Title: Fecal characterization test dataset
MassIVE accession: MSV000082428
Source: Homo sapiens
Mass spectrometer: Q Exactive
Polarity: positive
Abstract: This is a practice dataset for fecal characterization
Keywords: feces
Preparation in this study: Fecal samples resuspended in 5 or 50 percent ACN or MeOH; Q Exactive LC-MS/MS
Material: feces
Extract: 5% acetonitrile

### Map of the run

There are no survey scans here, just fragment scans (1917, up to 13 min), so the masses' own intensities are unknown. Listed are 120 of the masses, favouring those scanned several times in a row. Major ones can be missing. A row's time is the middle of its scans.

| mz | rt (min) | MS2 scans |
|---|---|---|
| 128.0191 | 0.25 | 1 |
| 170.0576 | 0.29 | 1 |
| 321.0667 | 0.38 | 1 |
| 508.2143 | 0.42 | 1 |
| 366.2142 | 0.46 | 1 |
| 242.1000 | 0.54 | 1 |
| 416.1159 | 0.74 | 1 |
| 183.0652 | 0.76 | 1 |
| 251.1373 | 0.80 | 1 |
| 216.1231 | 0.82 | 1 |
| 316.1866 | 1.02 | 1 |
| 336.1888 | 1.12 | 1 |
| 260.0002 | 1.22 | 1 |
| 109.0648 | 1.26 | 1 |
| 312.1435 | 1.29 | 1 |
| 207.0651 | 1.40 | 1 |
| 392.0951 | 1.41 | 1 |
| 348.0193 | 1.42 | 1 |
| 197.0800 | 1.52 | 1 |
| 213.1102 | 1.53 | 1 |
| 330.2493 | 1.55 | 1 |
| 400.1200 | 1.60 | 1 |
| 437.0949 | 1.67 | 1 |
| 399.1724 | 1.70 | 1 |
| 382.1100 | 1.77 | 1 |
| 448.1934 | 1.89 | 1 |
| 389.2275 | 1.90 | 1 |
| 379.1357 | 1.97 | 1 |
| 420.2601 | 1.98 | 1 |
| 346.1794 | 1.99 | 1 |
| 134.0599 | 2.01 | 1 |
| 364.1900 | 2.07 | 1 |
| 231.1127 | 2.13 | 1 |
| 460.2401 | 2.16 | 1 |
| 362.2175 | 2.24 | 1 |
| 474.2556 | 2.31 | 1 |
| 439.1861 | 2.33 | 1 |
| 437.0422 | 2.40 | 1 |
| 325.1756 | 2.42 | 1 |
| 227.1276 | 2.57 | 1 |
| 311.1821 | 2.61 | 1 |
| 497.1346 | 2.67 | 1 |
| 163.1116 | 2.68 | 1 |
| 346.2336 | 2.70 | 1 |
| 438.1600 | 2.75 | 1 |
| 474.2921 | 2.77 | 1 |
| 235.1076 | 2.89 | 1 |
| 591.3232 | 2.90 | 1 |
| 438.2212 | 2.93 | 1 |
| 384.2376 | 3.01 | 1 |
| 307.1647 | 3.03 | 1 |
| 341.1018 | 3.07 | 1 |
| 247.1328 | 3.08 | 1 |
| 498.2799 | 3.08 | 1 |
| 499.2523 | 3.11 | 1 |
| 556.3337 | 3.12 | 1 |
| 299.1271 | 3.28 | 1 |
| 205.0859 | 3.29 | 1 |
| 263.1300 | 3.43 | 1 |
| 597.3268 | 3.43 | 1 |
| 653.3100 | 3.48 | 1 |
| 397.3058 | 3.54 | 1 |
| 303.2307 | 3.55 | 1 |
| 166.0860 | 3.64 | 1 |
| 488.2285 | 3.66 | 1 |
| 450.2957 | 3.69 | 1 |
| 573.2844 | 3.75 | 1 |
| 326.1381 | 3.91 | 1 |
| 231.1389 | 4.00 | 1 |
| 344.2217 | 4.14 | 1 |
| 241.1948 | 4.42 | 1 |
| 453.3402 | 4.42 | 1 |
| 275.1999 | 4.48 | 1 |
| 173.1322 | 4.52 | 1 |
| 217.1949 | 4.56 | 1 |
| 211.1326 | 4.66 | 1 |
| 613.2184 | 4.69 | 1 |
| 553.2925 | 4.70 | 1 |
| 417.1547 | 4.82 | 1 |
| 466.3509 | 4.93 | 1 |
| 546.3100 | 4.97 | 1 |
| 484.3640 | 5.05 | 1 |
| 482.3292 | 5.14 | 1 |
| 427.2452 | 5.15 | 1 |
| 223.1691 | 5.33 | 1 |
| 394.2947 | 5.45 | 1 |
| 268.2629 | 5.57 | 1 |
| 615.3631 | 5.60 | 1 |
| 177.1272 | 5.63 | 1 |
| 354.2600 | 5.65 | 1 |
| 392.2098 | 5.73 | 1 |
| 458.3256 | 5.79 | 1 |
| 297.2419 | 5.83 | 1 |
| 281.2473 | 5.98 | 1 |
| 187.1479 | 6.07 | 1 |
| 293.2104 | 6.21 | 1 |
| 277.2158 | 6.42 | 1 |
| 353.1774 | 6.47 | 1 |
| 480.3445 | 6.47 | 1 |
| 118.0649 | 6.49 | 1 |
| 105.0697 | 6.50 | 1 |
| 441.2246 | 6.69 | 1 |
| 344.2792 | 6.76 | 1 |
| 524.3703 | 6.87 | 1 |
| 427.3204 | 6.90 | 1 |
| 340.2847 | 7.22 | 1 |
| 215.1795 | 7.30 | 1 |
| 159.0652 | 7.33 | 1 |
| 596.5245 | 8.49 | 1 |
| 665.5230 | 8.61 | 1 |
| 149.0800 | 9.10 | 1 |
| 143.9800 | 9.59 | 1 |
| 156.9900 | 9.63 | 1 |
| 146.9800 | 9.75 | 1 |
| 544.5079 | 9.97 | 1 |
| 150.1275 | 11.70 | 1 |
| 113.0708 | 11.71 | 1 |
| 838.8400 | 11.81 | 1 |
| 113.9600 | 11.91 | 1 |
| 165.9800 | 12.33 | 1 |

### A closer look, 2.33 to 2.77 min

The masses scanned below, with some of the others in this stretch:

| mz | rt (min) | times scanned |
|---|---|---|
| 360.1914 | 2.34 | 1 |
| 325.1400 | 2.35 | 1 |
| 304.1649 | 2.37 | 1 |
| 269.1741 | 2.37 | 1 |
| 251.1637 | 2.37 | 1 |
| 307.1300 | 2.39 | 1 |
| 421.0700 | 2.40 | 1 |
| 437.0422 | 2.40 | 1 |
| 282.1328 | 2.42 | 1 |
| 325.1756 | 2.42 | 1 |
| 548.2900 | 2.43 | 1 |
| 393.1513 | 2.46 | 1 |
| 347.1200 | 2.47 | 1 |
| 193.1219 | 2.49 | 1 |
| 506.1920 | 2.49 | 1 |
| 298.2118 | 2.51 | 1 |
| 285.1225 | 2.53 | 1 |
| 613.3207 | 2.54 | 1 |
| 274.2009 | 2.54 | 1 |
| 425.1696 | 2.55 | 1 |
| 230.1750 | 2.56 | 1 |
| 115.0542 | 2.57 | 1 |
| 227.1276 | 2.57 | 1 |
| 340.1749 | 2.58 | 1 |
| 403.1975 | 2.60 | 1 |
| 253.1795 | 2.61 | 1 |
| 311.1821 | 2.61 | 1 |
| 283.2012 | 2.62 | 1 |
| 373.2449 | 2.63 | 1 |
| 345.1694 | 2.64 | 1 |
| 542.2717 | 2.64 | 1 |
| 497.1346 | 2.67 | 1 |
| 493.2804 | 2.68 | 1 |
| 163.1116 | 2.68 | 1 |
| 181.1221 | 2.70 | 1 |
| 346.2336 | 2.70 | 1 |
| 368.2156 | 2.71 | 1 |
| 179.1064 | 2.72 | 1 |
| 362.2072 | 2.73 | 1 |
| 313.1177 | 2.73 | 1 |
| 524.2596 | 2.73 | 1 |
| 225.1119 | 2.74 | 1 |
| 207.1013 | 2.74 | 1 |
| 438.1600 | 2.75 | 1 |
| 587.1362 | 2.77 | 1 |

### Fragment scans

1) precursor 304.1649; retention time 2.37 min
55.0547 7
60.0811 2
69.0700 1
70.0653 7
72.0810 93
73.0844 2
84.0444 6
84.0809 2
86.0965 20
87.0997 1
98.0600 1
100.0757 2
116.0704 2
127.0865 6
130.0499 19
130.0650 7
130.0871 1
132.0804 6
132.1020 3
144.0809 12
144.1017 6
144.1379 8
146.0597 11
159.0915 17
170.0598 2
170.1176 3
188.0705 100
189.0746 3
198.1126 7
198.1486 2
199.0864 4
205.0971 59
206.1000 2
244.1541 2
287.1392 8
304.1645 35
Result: [M+H]+, C16H21N3O3, CC(C)C(N)C(=O)NC(Cc1c[nH]c2ccccc12)C(=O)O, Val-trp [level 2] Isomers are not excluded. (Organic acids and derivatives / Carboxylic acids and derivatives).
Peak assignments: 55.0547 = C4H7+ | 69.0700 = C5H9+ | 70.0653 = C4H8N+ | 72.0810 = C4H10N+ valine immonium | 84.0444 = C4H6NO+ | 84.0809 = C5H10N+ | 86.0965 = C5H12N+ | 116.0704 = C5H10NO2+ | 127.0865 = C6H11N2O+ | 130.0650 = C9H8N+ indolylmethyl (quinolinium) | 130.0871 = C6H12NO2+ | 132.0804 = C9H10N+ (*Cc1c[nH]c2ccccc12) | 144.0809 = C10H10N+ | 144.1017 = C7H14NO2+ | 146.0597 = C9H8NO+ | 159.0915 = C10H11N2+ tryptophan immonium | 170.0598 = C11H8NO+ | 188.0705 = C11H10NO2+ (*C(Cc1c[nH]c2ccccc12)C(=O)O) | 205.0971 = C11H13N2O2+ (*NC(Cc1c[nH]c2ccccc12)C(=O)O) | 287.1392 = C16H19N2O3+ | 304.1645 = precursor

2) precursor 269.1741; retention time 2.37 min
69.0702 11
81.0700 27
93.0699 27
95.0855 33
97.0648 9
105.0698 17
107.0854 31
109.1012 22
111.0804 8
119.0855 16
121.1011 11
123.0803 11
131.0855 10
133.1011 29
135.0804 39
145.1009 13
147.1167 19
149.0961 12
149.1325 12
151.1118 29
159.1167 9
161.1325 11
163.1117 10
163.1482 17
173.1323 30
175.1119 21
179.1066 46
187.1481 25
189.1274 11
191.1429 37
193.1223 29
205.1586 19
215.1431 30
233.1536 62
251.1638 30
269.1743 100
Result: C15H25O4+; most likely C15H24O4 as [M+H]+. No structure assigned.
Peak assignments: 69.0702 = C5H9+ | 81.0700 = C6H9+ | 93.0699 = C7H9+ | 95.0855 = C7H11+ | 97.0648 = C6H9O+ | 105.0698 = C8H9+ | 107.0854 = C8H11+ | 109.1012 = C8H13+ | 111.0804 = C7H11O+ | 119.0855 = C9H11+ | 121.1011 = C9H13+ | 123.0803 = C8H11O+ | 131.0855 = C10H11+ | 133.1011 = C10H13+ | 135.0804 = C9H11O+ | 145.1009 = C11H13+ | 147.1167 = C11H15+ | 149.0961 = C10H13O+ | 149.1325 = C11H17+ | 151.1118 = C10H15O+ | 159.1167 = C12H15+ | 161.1325 = C12H17+ | 163.1117 = C11H15O+ | 163.1482 = C12H19+ | 173.1323 = C13H17+ | 175.1119 = C12H15O+ | 179.1066 = C11H15O2+ | 187.1481 = C14H19+ | 189.1274 = C13H17O+ | 191.1429 = C13H19O+ | 193.1223 = C12H17O2+ | 205.1586 = C14H21O+ | 215.1431 = C15H19O+ | 233.1536 = C15H21O2+ | 251.1638 = C15H23O3+ | 269.1743 = precursor
Candidates for C15H24O4 [M+H]+, with the chance of each: Deoxydihydro-artemisinin, CC1CCC2C(C)C(O)OC3OC4(C)CCC1C32O4: 10% | CC1CCC2C(C)COC3OC4(C)CCC1C32OO4: 3% | not listed: 87%

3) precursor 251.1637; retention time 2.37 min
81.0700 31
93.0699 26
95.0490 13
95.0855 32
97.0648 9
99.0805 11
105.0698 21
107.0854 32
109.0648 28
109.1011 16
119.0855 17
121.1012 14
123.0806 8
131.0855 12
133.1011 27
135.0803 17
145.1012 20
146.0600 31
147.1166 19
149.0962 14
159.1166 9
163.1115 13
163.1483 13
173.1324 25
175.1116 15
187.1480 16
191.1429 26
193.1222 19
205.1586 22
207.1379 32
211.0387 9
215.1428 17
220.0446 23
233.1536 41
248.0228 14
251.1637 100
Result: Elutes with scan 2, and the two masses fit one molecule, C15H24O4, as [M+H]+ there and [M+H-H2O]+ here. That would make the ion C15H23O3+.
Peak assignments: 81.0700 = C6H9+ | 93.0699 = C7H9+ | 95.0490 = C6H7O+ | 95.0855 = C7H11+ | 97.0648 = C6H9O+ | 99.0805 = C6H11O+ | 105.0698 = C8H9+ | 107.0854 = C8H11+ | 109.0648 = C7H9O+ | 109.1011 = C8H13+ | 119.0855 = C9H11+ | 121.1012 = C9H13+ | 123.0806 = C8H11O+ | 131.0855 = C10H11+ | 133.1011 = C10H13+ | 135.0803 = C9H11O+ | 145.1012 = C11H13+ | 147.1166 = C11H15+ | 149.0962 = C10H13O+ | 159.1166 = C12H15+ | 163.1115 = C11H15O+ | 163.1483 = C12H19+ | 173.1324 = C13H17+ | 175.1116 = C12H15O+ | 187.1480 = C14H19+ | 191.1429 = C13H19O+ | 205.1586 = C14H21O+ | 215.1428 = C15H19O+ | 233.1536 = C15H21O2+ | 251.1637 = precursor

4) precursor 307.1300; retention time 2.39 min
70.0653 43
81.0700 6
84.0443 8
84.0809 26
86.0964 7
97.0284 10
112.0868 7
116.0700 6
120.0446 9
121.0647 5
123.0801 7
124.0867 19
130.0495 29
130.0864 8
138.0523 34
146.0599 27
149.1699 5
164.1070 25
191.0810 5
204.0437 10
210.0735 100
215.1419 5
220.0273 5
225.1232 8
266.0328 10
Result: Appears at about the same time as scan 2, and together they fit one molecule, C15H24O4, as [M+H]+ there and [M+K]+ here. Going by this scan only: Low-mass fragments fit 164.1070 C10H14NO+, 130.0864 C6H12NO2+, 130.0495 C5H8NO3+, 124.0867 C6H10N3+, 121.0647 C8H9O+, 116.0700 C5H10NO2+, 112.0868 C5H10N3+, 97.0284 C5H5O2+, 86.0964 C5H12N+, 84.0809 C5H10N+, 84.0443 C4H6NO+, 81.0700 C6H9+, 70.0653 C4H8N+.

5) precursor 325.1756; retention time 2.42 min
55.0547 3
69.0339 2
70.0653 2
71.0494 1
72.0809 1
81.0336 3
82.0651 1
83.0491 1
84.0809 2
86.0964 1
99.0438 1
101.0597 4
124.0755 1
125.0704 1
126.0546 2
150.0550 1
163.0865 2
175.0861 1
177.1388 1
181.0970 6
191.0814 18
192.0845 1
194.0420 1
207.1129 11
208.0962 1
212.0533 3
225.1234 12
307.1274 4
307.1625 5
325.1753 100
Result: Best formula C16H24N2O5 as [M+H]+; not identified further.
Peak assignments: 55.0547 = C4H7+ | 69.0339 = C4H5O+ | 70.0653 = C4H8N+ | 71.0494 = C4H7O+ | 72.0809 = C4H10N+ | 81.0336 = C5H5O+ | 83.0491 = C5H7O+ | 84.0809 = C5H10N+ | 86.0964 = C5H12N+ | 99.0438 = C5H7O2+ | 101.0597 = C5H9O2+ | 126.0546 = C6H8NO2+ | 163.0865 = C9H11N2O+ | 175.0861 = C10H11N2O+ | 181.0970 = C9H13N2O2+ | 191.0814 = C10H11N2O2+ | 207.1129 = C11H15N2O2+ | 208.0962 = C11H14NO3+ | 225.1234 = C11H17N2O3+ | 325.1753 = precursor

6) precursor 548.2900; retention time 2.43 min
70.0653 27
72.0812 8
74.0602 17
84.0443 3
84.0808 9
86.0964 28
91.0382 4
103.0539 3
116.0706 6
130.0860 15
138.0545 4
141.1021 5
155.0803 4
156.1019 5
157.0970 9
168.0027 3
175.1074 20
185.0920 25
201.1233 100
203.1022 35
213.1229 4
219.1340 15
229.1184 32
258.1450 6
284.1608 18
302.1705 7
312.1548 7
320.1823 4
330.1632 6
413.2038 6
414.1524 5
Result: C23H42N5O10+; most likely C23H41N5O10 as [M+H]+. No structure assigned. Class: Carboxylic acids and derivatives.
Peak assignments: 70.0653 = C4H8N+ | 72.0812 = C4H10N+ | 74.0602 = C3H8NO+ | 84.0808 = C5H10N+ | 86.0964 = C5H12N+ | 91.0382 = C3H7O3+ | 116.0706 = C5H10NO2+ | 130.0860 = C6H12NO2+ | 141.1021 = C7H13N2O+ | 156.1019 = C8H14NO2+ | 157.0970 = C7H13N2O2+ | 175.1074 = C7H15N2O3+ | 185.0920 = C8H13N2O3+ | 201.1233 = C9H17N2O3+ | 203.1022 = C8H15N2O4+ | 219.1340 = C9H19N2O4+ | 229.1184 = C10H17N2O4+ | 258.1450 = C11H20N3O4+ | 284.1608 = C13H22N3O4+ | 302.1705 = C13H24N3O5+ | 312.1548 = C14H22N3O5+ | 320.1823 = C13H26N3O6+ | 413.2038 = C18H29N4O7+

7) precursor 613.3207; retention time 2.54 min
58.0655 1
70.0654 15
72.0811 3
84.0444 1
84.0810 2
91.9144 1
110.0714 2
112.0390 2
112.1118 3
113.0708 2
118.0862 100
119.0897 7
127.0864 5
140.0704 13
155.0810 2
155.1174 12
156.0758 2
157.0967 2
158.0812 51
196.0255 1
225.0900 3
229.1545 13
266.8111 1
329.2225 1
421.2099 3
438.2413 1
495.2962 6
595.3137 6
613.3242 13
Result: Low-mass fragments fit 158.0812 C7H12NO3+, 140.0704 C7H10NO2+, 127.0864 C6H11N2O+, 118.0862 C5H12NO2+, 70.0654 C4H8N+.

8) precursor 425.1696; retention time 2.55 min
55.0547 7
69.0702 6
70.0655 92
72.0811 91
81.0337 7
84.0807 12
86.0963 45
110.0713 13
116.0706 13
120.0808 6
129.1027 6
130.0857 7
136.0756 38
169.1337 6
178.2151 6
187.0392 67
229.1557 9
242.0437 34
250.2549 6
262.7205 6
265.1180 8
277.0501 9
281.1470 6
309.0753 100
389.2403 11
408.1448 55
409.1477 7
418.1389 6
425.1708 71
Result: C23H25N2O6+; most likely C23H24N2O6 as [M+H]+. No structure assigned. This scan alone may not settle the call.
Peak assignments: 55.0547 = C4H7+ | 69.0702 = C5H9+ | 70.0655 = C4H8N+ | 72.0811 = C4H10N+ | 81.0337 = C5H5O+ | 84.0807 = C5H10N+ | 86.0963 = C5H12N+ | 116.0706 = C5H10NO2+ | 120.0808 = C8H10N+ | 129.1027 = C6H13N2O+ | 130.0857 = C6H12NO2+ | 136.0756 = C8H10NO+ | 169.1337 = C9H17N2O+ | 187.0392 = C11H7O3+ | 242.0437 = C13H8NO4+ | 265.1180 = C13H17N2O4+ | 277.0501 = C17H9O4+ | 309.0753 = C18H13O5+ | 408.1448 = C23H22NO6+ | 425.1708 = precursor

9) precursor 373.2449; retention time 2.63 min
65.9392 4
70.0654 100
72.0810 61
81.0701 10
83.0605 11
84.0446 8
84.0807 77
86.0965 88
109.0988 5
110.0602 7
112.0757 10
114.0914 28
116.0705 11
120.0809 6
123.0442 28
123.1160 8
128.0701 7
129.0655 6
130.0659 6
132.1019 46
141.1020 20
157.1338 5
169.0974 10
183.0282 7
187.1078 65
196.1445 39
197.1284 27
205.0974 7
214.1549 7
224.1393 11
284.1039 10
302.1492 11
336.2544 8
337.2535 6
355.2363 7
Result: Ion formula probably C17H33N4O5+. This scan alone may not settle the call.
Peak assignments: 70.0654 = C4H8N+ | 72.0810 = C4H10N+ | 81.0701 = C6H9+ | 83.0605 = C4H7N2+ | 84.0446 = C4H6NO+ | 84.0807 = C5H10N+ | 86.0965 = C5H12N+ | 110.0602 = C6H8NO+ | 112.0757 = C6H10NO+ | 114.0914 = C6H12NO+ | 116.0705 = C5H10NO2+ | 120.0809 = C8H10N+ | 123.0442 = C7H7O2+ | 123.1160 = C9H15+ | 128.0701 = C6H10NO2+ | 129.0655 = C5H9N2O2+ | 130.0659 = C9H8N+ | 132.1019 = C6H14NO2+ | 141.1020 = C7H13N2O+ | 157.1338 = C8H17N2O+ | 169.0974 = C8H13N2O2+ | 183.0282 = C8H7O5+ | 187.1078 = C8H15N2O3+ | 196.1445 = C10H18N3O+ | 197.1284 = C10H17N2O2+ | 205.0974 = C11H13N2O2+ | 214.1549 = C10H20N3O2+ | 224.1393 = C11H18N3O2+

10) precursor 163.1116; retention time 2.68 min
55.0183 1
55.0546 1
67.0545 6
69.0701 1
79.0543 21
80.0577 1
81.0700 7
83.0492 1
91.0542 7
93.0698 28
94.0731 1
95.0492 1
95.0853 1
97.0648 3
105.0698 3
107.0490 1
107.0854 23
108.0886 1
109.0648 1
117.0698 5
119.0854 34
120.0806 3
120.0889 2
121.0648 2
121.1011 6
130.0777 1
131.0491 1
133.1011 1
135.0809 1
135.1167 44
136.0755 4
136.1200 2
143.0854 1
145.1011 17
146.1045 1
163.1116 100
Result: Composition C11H15O+; not identified further.
Peak assignments: 67.0545 = C5H7+ | 79.0543 = C6H7+ | 81.0700 = C6H9+ | 91.0542 = C7H7+ | 93.0698 = C7H9+ | 97.0648 = C6H9O+ | 105.0698 = C8H9+ | 107.0854 = C8H11+ | 117.0698 = C9H9+ | 119.0854 = C9H11+ | 121.0648 = C8H9O+ | 121.1011 = C9H13+ | 135.1167 = C10H15+ | 145.1011 = C11H13+ | 163.1116 = precursor

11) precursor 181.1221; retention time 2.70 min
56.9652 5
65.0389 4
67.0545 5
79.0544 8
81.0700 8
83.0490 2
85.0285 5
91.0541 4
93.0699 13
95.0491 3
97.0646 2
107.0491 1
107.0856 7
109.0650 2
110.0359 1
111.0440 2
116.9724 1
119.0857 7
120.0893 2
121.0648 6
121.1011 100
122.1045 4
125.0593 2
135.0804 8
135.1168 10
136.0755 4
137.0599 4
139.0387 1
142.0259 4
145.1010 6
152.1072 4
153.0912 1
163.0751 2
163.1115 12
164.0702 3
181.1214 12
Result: C11H17O2+; most likely C11H16O2 as [M+H]+. No structure assigned.
Peak assignments: 67.0545 = C5H7+ | 79.0544 = C6H7+ | 81.0700 = C6H9+ | 85.0285 = C4H5O2+ | 91.0541 = C7H7+ | 93.0699 = C7H9+ | 107.0856 = C8H11+ | 119.0857 = C9H11+ | 121.0648 = C8H9O+ | 121.1011 = C9H13+ | 135.0804 = C9H11O+ | 135.1168 = C10H15+ | 137.0599 = C8H9O2+ | 145.1010 = C11H13+ | 163.1115 = C11H15O+ | 181.1214 = precursor

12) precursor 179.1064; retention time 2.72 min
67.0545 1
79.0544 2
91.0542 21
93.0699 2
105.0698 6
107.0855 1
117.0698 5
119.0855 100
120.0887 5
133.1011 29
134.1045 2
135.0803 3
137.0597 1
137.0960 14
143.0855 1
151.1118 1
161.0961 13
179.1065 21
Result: Level 3: related to the [M+H-H2O]+ ion of 3-hydroxy-4,6-nonadienoic acid, CCC=CC=CC(O)CC(=O)O, with +C2H2 (+26.0157 Da). That gives C11H15O2+. Suggests C2H2 more (two carbons and a double bond). The scaffold is a hypothesis.
Peak assignments: 67.0545 = C5H7+ | 79.0544 = C6H7+ | 91.0542 = C7H7+ | 93.0699 = C7H9+ | 105.0698 = C8H9+ | 107.0855 = C8H11+ | 117.0698 = C9H9+ | 119.0855 = C9H11+ | 133.1011 = C10H13+ | 135.0803 = C9H11O+ | 137.0597 = C8H9O2+ | 137.0960 = C9H13O+ | 143.0855 = C11H11+ | 161.0961 = C11H13O+ | 179.1065 = precursor

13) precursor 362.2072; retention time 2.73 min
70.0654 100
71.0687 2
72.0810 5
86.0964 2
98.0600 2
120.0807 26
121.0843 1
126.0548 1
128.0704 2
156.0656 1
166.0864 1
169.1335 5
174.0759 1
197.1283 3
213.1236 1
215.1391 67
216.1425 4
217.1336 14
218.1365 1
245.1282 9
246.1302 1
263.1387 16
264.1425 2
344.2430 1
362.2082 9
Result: C19H28N3O4+; most likely C19H27N3O4 as [M+H]+. No structure assigned.
Peak assignments: 70.0654 = C4H8N+ | 72.0810 = C4H10N+ | 120.0807 = C8H10N+ | 169.1335 = C9H17N2O+ | 215.1391 = C10H19N2O3+ | 217.1336 = C13H17N2O+ | 245.1282 = C14H17N2O2+ | 263.1387 = C14H19N2O3+ | 362.2082 = precursor
Candidates for C19H27N3O4 [M+H]+, with the chance of each: Pro-Phe-Val, CC(C)C(NC(=O)C(Cc1ccccc1)NC(=O)C1CCCN1)C(=O)O: 9% | Phe-Pro-Val, CC(C)C(NC(=O)C1CCCN1C(=O)C(N)Cc1ccccc1)C(=O)O: 3% | not listed: 88%

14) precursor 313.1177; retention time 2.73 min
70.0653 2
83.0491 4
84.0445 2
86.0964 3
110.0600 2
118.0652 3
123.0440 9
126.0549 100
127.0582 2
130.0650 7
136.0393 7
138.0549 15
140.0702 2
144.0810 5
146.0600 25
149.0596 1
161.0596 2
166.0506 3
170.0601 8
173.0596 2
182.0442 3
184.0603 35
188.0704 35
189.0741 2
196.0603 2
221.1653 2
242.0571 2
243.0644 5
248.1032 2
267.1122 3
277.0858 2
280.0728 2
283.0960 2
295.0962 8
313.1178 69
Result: C17H17N2O4+; most likely C17H16N2O4 as [M+H]+. No structure assigned.
Peak assignments: 123.0440 = C7H7O2+ | 126.0549 = C6H8NO2+ | 130.0650 = C9H8N+ | 136.0393 = C7H6NO2+ | 138.0549 = C7H8NO2+ | 144.0810 = C10H10N+ | 146.0600 = C9H8NO+ | 170.0601 = C11H8NO+ | 184.0603 = C8H10NO4+ | 188.0704 = C11H10NO2+ | 243.0644 = C14H11O4+ | 313.1178 = precursor
Candidates for C17H16N2O4 [M+H]+, with the chance of each: Calipyridone C, Cc1cc(O)cc(=O)n1C(Cc1c[nH]c2ccccc12)C(=O)O: 50% | 2-(2,6-dihydroxyanilino)-3-(1H-indol-3-yl)propanoic acid, O=C(O)C(Cc1c[nH]c2ccccc12)Nc1c(O)cccc1O: 3% | not listed: 47%

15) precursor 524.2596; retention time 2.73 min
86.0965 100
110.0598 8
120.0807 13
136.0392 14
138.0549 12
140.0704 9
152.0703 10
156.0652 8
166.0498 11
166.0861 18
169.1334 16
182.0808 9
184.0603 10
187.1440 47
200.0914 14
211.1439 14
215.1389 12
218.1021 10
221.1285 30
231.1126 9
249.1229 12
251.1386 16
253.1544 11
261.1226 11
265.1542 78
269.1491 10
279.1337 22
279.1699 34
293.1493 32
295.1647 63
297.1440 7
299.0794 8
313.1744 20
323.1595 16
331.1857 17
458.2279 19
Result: Ion formula probably C25H38N3O9+. Another ion of the same compound would help confirm this.
Peak assignments: 86.0965 = C5H12N+ | 110.0598 = C6H8NO+ | 120.0807 = C8H10N+ | 136.0392 = C7H6NO2+ | 138.0549 = C7H8NO2+ | 140.0704 = C7H10NO2+ | 152.0703 = C8H10NO2+ | 156.0652 = C7H10NO3+ | 166.0498 = C8H8NO3+ | 166.0861 = C9H12NO2+ | 169.1334 = C9H17N2O+ | 182.0808 = C9H12NO3+ | 184.0603 = C8H10NO4+ | 187.1440 = C9H19N2O2+ | 200.0914 = C9H14NO4+ | 211.1439 = C11H19N2O2+ | 215.1389 = C10H19N2O3+ | 218.1021 = C9H16NO5+ | 221.1285 = C12H17N2O2+ | 231.1126 = C13H15N2O2+ | 249.1229 = C13H17N2O3+ | 251.1386 = C13H19N2O3+ | 253.1544 = C13H21N2O3+ | 261.1226 = C14H17N2O3+ | 265.1542 = C14H21N2O3+ | 269.1491 = C13H21N2O4+ | 279.1337 = C14H19N2O4+ | 279.1699 = C15H23N2O3+ | 293.1493 = C15H21N2O4+ | 295.1647 = C15H23N2O4+ | 297.1440 = C14H21N2O5+ | 313.1744 = C15H25N2O5+ | 323.1595 = C16H23N2O5+ | 331.1857 = C15H27N2O6+ | 458.2279 = C24H32N3O6+

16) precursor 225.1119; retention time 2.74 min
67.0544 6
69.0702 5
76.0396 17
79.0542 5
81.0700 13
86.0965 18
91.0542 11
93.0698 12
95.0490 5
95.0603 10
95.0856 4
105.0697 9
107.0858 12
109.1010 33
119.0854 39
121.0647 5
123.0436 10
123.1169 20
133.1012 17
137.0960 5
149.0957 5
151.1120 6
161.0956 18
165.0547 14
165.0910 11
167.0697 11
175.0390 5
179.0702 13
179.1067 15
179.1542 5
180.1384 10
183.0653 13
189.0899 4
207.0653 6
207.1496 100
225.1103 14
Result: Neutral losses: C3H6 to 183.0653, CH2O2 to 179.1067, C2H6O to 179.0702, CH2O2 + H2O to 161.0956. Low-mass fragments fit 151.1120 C10H15O+, 137.0960 C9H13O+, 133.1012 C10H13+, 123.1169 C9H15+, 119.0854 C9H11+, 109.1010 C8H13+, 107.0858 C8H11+, 105.0697 C8H9+, 95.0603 C5H7N2+, 93.0698 C7H9+, 91.0542 C7H7+, 86.0965 C5H12N+, 81.0700 C6H9+, 79.0542 C6H7+, 76.0396 C2H6NO2+, 67.0544 C5H7+.

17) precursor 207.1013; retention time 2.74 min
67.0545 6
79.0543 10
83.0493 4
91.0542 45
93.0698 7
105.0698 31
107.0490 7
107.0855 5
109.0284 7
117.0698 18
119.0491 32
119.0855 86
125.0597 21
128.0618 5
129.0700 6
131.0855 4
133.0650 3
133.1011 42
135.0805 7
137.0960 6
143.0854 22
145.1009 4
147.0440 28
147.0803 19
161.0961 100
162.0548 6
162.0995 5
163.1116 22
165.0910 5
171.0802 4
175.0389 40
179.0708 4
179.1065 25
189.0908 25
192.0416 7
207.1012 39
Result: Composition C12H15O3+; not identified further.
Peak assignments: 67.0545 = C5H7+ | 79.0543 = C6H7+ | 83.0493 = C5H7O+ | 91.0542 = C7H7+ | 93.0698 = C7H9+ | 105.0698 = C8H9+ | 107.0490 = C7H7O+ | 107.0855 = C8H11+ | 109.0284 = C6H5O2+ | 117.0698 = C9H9+ | 119.0491 = C8H7O+ | 119.0855 = C9H11+ | 125.0597 = C7H9O2+ | 129.0700 = C10H9+ | 133.1011 = C10H13+ | 135.0805 = C9H11O+ | 137.0960 = C9H13O+ | 143.0854 = C11H11+ | 145.1009 = C11H13+ | 147.0440 = C9H7O2+ | 147.0803 = C10H11O+ | 161.0961 = C11H13O+ | 163.1116 = C11H15O+ | 165.0910 = C10H13O2+ | 179.1065 = C11H15O2+ | 189.0908 = C12H13O2+ | 207.1012 = precursor

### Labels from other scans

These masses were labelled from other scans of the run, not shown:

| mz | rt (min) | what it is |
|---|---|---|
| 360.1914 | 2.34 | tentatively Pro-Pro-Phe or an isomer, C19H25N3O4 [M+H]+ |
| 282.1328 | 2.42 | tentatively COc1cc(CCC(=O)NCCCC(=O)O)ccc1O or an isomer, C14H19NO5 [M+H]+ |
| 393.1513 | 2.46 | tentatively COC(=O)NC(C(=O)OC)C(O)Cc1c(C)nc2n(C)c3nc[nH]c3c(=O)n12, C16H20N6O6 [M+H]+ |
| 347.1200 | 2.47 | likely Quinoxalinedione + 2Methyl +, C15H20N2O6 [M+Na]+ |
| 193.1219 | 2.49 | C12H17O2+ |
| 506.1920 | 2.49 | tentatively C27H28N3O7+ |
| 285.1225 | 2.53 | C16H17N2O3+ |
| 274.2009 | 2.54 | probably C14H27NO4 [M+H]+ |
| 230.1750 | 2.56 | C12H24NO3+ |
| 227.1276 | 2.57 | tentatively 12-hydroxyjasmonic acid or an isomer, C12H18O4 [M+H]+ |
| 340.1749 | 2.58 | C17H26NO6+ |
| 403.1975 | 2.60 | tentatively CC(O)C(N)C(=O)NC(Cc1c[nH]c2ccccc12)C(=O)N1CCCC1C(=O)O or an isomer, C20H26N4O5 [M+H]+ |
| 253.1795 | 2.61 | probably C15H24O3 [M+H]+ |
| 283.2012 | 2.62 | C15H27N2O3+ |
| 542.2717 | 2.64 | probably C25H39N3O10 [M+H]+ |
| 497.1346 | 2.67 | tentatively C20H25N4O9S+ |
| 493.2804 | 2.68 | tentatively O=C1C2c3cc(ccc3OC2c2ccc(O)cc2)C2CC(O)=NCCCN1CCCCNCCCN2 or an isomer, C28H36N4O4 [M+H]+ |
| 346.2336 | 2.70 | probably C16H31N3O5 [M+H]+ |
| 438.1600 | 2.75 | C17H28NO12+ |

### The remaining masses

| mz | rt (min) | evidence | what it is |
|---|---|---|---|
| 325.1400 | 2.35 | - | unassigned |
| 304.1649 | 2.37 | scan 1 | putatively Val-trp, C16H21N3O3 [M+H]+ |
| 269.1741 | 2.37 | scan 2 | probably C15H24O4 [M+H]+ |
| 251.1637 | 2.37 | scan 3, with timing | probably [M+H-H2O]+ of the molecule that gives 269.1741 (C15H24O4) |
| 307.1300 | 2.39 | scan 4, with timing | probably [M+K]+ of the molecule that gives 269.1741 (C15H24O4) |
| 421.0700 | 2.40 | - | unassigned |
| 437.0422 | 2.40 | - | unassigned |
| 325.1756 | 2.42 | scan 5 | probably C16H24N2O5 [M+H]+ |
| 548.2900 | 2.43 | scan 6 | probably C23H41N5O10 [M+H]+ |
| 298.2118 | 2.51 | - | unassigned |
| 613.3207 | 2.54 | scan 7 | unassigned |
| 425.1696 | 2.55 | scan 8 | probably C23H24N2O6 [M+H]+ |
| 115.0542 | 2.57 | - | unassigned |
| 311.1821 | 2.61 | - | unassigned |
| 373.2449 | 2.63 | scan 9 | tentatively C17H33N4O5+ |
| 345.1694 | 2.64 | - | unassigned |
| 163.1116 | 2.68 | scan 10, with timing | probably [M+H-H2O]+ of the molecule that gives 181.1221 (C11H16O2) |
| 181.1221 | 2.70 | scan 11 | probably C11H16O2 [M+H]+ |
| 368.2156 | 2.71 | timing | probably [M+Na]+ of the molecule that gives 346.2336 (C16H31N3O5) |
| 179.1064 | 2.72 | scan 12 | C11H15O2+ |
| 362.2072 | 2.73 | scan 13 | probably C19H27N3O4 [M+H]+ |
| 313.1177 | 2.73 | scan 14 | probably C17H16N2O4 [M+H]+ |
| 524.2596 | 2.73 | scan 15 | tentatively C25H38N3O9+ |
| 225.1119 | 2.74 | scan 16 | unassigned |
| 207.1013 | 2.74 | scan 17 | C12H15O3+ |
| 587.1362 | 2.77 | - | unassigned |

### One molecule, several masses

- At 2.37 min, 3 masses probably come from one molecule, C15H24O4: 269.1741 [M+H]+, 307.1300 [M+K]+ and 251.1637 [M+H-H2O]+.
- At 2.70 min, 2 masses probably come from one molecule, C11H16O2: 181.1221 [M+H]+ and 163.1116 [M+H-H2O]+.
- At 2.70 min, 2 masses probably come from one molecule, C16H31N3O5: 346.2336 [M+H]+ and 368.2156 [M+Na]+.